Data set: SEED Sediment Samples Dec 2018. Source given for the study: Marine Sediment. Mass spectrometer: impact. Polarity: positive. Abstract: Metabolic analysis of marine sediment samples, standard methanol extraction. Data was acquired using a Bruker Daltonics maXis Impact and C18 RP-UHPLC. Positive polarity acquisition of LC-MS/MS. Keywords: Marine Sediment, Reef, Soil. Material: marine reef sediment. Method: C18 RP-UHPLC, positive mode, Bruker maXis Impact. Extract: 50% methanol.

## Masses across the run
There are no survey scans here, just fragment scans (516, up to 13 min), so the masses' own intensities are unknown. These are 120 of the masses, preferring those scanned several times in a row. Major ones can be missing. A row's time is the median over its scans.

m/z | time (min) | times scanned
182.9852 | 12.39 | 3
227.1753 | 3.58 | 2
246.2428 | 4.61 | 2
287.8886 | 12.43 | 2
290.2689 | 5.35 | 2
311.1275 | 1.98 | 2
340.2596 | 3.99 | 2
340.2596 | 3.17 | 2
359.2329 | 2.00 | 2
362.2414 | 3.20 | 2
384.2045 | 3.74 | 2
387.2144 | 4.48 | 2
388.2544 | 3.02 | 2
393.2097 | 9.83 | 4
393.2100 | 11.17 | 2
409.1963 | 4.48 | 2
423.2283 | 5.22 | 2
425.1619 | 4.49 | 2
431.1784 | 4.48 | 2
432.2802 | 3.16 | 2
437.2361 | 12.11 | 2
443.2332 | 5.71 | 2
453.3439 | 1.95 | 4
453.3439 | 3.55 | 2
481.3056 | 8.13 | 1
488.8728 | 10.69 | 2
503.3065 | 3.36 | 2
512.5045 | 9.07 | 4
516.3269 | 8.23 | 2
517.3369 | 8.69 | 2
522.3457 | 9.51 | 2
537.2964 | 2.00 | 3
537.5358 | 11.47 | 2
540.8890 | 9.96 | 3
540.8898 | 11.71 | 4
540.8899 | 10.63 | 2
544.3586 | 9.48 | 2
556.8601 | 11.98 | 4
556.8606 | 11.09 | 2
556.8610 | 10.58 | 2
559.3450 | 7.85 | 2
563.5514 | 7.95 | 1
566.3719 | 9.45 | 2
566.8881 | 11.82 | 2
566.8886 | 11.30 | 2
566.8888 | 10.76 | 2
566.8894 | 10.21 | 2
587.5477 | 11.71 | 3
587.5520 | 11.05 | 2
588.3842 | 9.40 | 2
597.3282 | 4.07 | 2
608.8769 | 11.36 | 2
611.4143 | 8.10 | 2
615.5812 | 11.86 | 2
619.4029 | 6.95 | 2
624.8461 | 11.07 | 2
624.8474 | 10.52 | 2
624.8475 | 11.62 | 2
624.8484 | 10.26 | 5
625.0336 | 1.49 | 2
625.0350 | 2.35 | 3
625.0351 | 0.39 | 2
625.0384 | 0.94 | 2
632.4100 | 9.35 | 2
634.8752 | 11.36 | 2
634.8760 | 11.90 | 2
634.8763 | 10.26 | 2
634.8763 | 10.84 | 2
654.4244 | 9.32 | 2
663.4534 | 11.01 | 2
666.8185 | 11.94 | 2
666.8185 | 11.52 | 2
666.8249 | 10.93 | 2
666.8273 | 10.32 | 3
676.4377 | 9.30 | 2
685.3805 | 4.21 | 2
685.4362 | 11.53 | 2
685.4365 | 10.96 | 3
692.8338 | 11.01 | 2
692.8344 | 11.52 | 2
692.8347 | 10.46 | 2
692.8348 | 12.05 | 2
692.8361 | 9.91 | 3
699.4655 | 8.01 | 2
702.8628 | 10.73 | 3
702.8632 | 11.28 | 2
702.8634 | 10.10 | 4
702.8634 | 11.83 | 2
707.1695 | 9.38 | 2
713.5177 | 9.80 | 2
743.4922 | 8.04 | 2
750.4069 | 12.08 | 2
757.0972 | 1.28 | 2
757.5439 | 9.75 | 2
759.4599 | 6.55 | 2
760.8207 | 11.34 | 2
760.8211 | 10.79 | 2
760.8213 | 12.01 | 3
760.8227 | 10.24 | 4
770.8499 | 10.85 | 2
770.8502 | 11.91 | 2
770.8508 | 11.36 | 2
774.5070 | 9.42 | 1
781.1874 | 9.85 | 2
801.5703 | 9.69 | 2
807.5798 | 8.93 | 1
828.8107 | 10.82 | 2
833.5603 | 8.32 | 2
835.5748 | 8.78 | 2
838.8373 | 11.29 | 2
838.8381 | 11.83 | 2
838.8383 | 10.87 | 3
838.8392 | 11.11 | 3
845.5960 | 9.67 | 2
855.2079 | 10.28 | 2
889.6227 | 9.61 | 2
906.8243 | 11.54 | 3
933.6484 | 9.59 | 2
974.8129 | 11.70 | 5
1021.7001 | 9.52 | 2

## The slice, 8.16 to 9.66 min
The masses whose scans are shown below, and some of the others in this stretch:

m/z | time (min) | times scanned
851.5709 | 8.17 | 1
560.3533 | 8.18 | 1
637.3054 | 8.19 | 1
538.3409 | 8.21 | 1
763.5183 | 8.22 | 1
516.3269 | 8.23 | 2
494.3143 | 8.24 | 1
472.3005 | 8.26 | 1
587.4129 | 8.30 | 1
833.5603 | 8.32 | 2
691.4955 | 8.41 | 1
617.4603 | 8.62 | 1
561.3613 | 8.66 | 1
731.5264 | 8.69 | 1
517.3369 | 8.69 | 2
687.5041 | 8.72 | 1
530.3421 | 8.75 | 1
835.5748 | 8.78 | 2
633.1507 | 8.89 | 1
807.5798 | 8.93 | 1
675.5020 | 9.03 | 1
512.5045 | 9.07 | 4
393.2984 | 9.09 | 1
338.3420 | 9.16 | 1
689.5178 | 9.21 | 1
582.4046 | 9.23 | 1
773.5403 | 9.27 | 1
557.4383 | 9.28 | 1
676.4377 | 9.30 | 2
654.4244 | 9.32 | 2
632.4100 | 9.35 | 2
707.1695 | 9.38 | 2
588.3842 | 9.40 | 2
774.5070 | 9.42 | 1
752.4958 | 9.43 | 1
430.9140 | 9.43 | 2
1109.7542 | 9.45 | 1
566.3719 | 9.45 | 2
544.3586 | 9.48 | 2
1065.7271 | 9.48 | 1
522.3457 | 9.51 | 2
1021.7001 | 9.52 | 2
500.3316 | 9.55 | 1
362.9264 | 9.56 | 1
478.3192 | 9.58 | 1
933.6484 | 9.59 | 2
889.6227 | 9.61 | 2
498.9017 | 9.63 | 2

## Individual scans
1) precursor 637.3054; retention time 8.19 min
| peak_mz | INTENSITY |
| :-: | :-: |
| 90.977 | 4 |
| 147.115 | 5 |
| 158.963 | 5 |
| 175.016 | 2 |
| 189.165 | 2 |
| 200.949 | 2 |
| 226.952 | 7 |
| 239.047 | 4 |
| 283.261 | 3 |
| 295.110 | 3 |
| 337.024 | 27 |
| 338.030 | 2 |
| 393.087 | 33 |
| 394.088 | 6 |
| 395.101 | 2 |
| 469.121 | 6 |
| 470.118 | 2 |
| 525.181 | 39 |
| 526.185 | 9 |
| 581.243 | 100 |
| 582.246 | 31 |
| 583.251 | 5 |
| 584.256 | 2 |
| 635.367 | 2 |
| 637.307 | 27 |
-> Tentative composition C33H51O8P2+. (p = 0.58).
Ranked candidates for C33H50O8P2 [M+H]+: CC(C)(C)c1ccc(OP2(=O)OCC3(CO2)COP(=O)(Oc2ccc(C(C)(C)C)cc2C(C)(C)C)OC3)c(C(C)(C)C)c1 (0.47) | other (0.53)
Peaks: 239.047: C11H12O4P+ | 337.024: C11H15O8P2+ | 393.087: C15H23O8P2+ | 525.181: C25H35O8P2+ | 581.243: C29H43O8P2+ (C4H8 lost) | 637.307: precursor

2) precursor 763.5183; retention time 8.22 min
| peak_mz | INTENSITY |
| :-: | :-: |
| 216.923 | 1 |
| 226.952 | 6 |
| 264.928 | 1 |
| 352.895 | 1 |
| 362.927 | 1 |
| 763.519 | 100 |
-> Tentative composition C38H76NaO13+. This scan alone may not settle the call.

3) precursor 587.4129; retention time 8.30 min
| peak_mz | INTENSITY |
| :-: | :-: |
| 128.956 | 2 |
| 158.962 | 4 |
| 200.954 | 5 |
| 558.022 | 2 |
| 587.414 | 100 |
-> The ion is C30H60NaO9+. This ion alone may not settle the call.

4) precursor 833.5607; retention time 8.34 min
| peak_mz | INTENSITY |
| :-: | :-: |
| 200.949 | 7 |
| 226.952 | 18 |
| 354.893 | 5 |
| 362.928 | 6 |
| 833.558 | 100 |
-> Tentative composition C42H82NaO14+. This ion alone may not settle the call.

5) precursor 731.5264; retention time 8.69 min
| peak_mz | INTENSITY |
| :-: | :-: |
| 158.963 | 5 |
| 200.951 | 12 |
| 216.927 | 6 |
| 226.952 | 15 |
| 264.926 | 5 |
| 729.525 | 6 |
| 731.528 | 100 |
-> Tentative composition C38H76NaO11+. This scan alone may not settle the call.

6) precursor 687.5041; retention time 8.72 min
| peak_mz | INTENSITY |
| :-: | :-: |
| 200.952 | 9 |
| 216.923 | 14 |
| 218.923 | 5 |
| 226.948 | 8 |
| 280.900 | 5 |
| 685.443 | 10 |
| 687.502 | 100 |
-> Likely inorganic or metal-containing ion. (p = 0.80)

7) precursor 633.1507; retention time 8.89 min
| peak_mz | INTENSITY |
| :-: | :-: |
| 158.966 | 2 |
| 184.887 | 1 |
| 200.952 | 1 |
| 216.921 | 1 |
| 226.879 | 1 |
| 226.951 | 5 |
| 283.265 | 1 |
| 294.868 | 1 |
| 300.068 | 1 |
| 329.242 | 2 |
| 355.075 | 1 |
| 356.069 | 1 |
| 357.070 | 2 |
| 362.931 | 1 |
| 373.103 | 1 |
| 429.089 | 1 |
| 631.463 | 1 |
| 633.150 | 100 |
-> Tentative composition C33H31Cl2N4O3S+. This scan alone may not settle the call. (p = 0.56).
Ranked candidates for C33H30Cl2N4O3S [M+H]+: Cc1cc(C)c(C2C(C#N)=C(N)N(c3ccc(Cl)c([N+](=O)[O-])c3)C3=C2C(=O)CC(C)(C)C3)cc1CSc1ccc(Cl)cc1 (0.07) | Cc1cc(CSc2ccc(Cl)cc2)c(C)c(C2C(C#N)=C(N)N(c3cc([N+](=O)[O-])ccc3Cl)C3=C2C(=O)CC(C)(C)C3)c1 (0.04) | Cc1cc(C)c(C2C(C#N)=C(N)N(c3cc([N+](=O)[O-])ccc3Cl)C3=C2C(=O)CC(C)(C)C3)cc1CSc1ccc(Cl)cc1 (0.03) | Cc1cc(C)c(C2C(C#N)=C(N)N(c3ccc(Cl)cc3[N+](=O)[O-])C3=C2C(=O)CC(C)(C)C3)cc1CSc1ccc(Cl)cc1 (0.03) | other (0.83)
Peaks: 300.068: C16H14NO3S+ | 633.150: precursor

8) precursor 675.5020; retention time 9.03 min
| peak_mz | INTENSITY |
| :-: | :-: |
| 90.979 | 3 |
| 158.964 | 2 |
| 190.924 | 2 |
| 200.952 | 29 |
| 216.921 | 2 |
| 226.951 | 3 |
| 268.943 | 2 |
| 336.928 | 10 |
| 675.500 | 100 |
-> Likely inorganic or metal-containing ion. (p = 0.80)

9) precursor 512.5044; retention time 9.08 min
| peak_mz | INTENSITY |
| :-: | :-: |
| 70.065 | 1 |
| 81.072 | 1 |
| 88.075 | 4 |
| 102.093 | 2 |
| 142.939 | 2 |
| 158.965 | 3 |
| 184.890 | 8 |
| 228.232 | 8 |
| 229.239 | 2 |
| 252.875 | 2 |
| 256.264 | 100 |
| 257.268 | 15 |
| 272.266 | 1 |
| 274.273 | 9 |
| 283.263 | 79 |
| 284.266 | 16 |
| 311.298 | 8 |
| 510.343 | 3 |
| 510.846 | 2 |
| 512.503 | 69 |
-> The ion is C32H66NO3+. (p = 0.94). Class: Fatty Acyls.
Peaks: 228.232: C14H30NO+ | 256.264: C16H34NO+ | 274.273: C16H36NO2+ | 283.263: C18H35O2+ | 512.503: precursor

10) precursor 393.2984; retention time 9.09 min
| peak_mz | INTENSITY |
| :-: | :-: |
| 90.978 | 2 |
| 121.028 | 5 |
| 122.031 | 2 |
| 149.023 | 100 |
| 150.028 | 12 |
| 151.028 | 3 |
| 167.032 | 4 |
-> Ion C22H42NaO4+, likely [M+Na]+ of C22H42O4; structure open.

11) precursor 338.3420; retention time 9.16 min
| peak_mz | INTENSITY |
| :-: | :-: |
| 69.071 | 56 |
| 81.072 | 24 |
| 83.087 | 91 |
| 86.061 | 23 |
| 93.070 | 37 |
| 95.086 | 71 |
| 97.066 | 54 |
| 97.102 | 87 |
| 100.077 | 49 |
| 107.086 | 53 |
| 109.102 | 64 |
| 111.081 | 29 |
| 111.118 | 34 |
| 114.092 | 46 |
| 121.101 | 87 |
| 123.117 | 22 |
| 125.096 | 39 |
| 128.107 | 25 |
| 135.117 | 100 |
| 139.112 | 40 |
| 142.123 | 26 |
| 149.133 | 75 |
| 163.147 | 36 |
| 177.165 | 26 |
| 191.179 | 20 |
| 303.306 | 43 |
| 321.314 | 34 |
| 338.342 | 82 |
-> Ion C22H44NO+, likely [M+H]+ of C22H43NO; structure open. (p = 0.96). Class: Fatty Acyls.
Peaks: 86.061: C4H8NO+ | 93.070: C7H9+ | 95.086: C7H11+ | 97.102: C7H13+ | 107.086: C8H11+ | 109.102: C8H13+ | 111.081: C7H11O+ | 114.092: C6H12NO+ | 121.101: C9H13+ | 123.117: C9H15+ | 125.096: C8H13O+ | 128.107: C7H14NO+ | 135.117: C10H15+ | 139.112: C9H15O+ | 142.123: C8H16NO+ | 149.133: C11H17+ | 163.147: C12H19+ | 321.314: C22H41O+ (NH3 lost) | 338.342: precursor

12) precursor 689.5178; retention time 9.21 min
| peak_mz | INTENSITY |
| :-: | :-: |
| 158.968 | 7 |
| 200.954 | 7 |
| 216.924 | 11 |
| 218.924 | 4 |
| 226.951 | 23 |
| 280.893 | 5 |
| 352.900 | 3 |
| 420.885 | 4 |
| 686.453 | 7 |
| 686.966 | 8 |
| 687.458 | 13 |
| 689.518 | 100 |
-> Likely inorganic or metal-containing ion. (p = 0.80)

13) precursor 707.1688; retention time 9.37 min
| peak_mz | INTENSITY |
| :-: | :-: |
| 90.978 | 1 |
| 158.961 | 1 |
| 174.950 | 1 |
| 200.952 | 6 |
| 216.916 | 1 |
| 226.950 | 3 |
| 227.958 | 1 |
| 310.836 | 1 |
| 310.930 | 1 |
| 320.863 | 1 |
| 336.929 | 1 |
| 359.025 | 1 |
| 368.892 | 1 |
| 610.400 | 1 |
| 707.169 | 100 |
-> Likely siloxane background ion. This scan alone may not settle the call. (p = 0.93)

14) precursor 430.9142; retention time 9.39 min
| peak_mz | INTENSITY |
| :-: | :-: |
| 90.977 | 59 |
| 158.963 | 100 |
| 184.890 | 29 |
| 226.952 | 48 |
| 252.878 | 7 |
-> Likely salt cluster ion. (p = 0.80)

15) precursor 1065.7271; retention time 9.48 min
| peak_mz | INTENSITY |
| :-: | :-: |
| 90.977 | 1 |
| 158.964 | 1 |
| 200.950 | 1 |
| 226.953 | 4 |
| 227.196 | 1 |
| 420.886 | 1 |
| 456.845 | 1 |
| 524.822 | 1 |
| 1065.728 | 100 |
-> Tentative composition C56H105O18+. This ion alone may not settle the call.

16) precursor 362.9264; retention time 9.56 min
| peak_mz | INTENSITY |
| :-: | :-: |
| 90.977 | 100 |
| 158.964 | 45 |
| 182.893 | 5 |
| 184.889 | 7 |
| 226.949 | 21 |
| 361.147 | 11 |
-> Likely salt cluster ion. (p = 0.80)

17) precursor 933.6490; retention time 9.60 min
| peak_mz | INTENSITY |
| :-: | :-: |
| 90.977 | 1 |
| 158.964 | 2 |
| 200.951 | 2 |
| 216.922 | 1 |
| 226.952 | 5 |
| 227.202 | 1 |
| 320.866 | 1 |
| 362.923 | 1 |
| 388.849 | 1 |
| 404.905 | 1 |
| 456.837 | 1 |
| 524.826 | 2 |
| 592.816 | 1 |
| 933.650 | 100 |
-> Tentative composition C48H94NaO15+. This ion alone may not settle the call.

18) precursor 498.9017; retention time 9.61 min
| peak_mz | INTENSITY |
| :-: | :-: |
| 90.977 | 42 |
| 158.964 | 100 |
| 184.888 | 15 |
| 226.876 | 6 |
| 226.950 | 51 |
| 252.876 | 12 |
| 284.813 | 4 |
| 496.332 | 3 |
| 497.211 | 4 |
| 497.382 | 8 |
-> Likely salt cluster ion. (p = 0.96)

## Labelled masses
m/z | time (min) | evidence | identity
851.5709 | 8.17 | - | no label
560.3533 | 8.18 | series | likely a PEG-type polymer or detergent, in a series with steps of C2H4O
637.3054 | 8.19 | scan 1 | tentatively C33H51O8P2+
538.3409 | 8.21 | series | likely a PEG-type polymer or detergent, in a series with steps of C2H4O
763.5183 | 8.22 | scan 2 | tentatively C38H76NaO13+
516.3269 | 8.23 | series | likely a PEG-type polymer or detergent, in a series with steps of C2H4O
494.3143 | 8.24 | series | likely a PEG-type polymer or detergent, in a series with steps of C2H4O
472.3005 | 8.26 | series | likely a PEG-type polymer or detergent, in a series with steps of C2H4O
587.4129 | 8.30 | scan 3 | probably C30H60NaO9+
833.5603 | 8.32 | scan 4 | tentatively C42H82NaO14+, in a PEG-type series, so probably a contaminant
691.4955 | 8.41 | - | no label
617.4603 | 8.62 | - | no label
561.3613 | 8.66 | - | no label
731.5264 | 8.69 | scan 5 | tentatively C38H76NaO11+
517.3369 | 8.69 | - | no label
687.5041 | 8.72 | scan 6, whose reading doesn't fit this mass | no label
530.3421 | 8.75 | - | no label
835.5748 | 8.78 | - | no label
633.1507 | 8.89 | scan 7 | tentatively C33H31Cl2N4O3S+
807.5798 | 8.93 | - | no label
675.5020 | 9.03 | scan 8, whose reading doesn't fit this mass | no label
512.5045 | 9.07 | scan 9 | C32H66NO3+
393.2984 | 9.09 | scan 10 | probably C22H42O4 [M+Na]+
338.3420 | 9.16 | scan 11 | probably C22H43NO [M+H]+
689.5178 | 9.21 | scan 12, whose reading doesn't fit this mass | no label
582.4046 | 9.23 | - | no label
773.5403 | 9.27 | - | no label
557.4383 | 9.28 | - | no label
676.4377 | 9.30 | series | likely a PEG-type polymer or detergent, in a series with steps of C2H4O
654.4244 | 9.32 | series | likely a PEG-type polymer or detergent, in a series with steps of C2H4O
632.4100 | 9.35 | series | likely a PEG-type polymer or detergent, in a series with steps of C2H4O
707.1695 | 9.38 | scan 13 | probably a siloxane background ion
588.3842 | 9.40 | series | likely a PEG-type polymer or detergent, in a series with steps of C2H4O
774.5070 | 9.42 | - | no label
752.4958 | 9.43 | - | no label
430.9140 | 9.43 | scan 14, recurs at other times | probably a salt cluster ion (perhaps background, or a peak's tail)
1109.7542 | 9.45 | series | likely a PEG-type polymer or detergent, in a series with steps of C2H4O
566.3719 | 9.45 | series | likely a PEG-type polymer or detergent, in a series with steps of C2H4O
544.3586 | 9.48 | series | likely a PEG-type polymer or detergent, in a series with steps of C2H4O
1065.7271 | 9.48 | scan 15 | tentatively C56H105O18+, in a PEG-type series, so probably a contaminant
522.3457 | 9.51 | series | likely a PEG-type polymer or detergent, in a series with steps of C2H4O
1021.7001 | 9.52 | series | likely a PEG-type polymer or detergent, in a series with steps of C2H4O
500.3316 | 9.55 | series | likely a PEG-type polymer or detergent, in a series with steps of C2H4O
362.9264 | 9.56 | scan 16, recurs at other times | probably a salt cluster ion (perhaps background, or a peak's tail)
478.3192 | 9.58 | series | likely a PEG-type polymer or detergent, in a series with steps of C2H4O
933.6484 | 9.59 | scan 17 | tentatively C48H94NaO15+, in a PEG-type series, so probably a contaminant
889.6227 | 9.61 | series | likely a PEG-type polymer or detergent, in a series with steps of C2H4O
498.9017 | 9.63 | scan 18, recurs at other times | probably a salt cluster ion (perhaps background, or a peak's tail)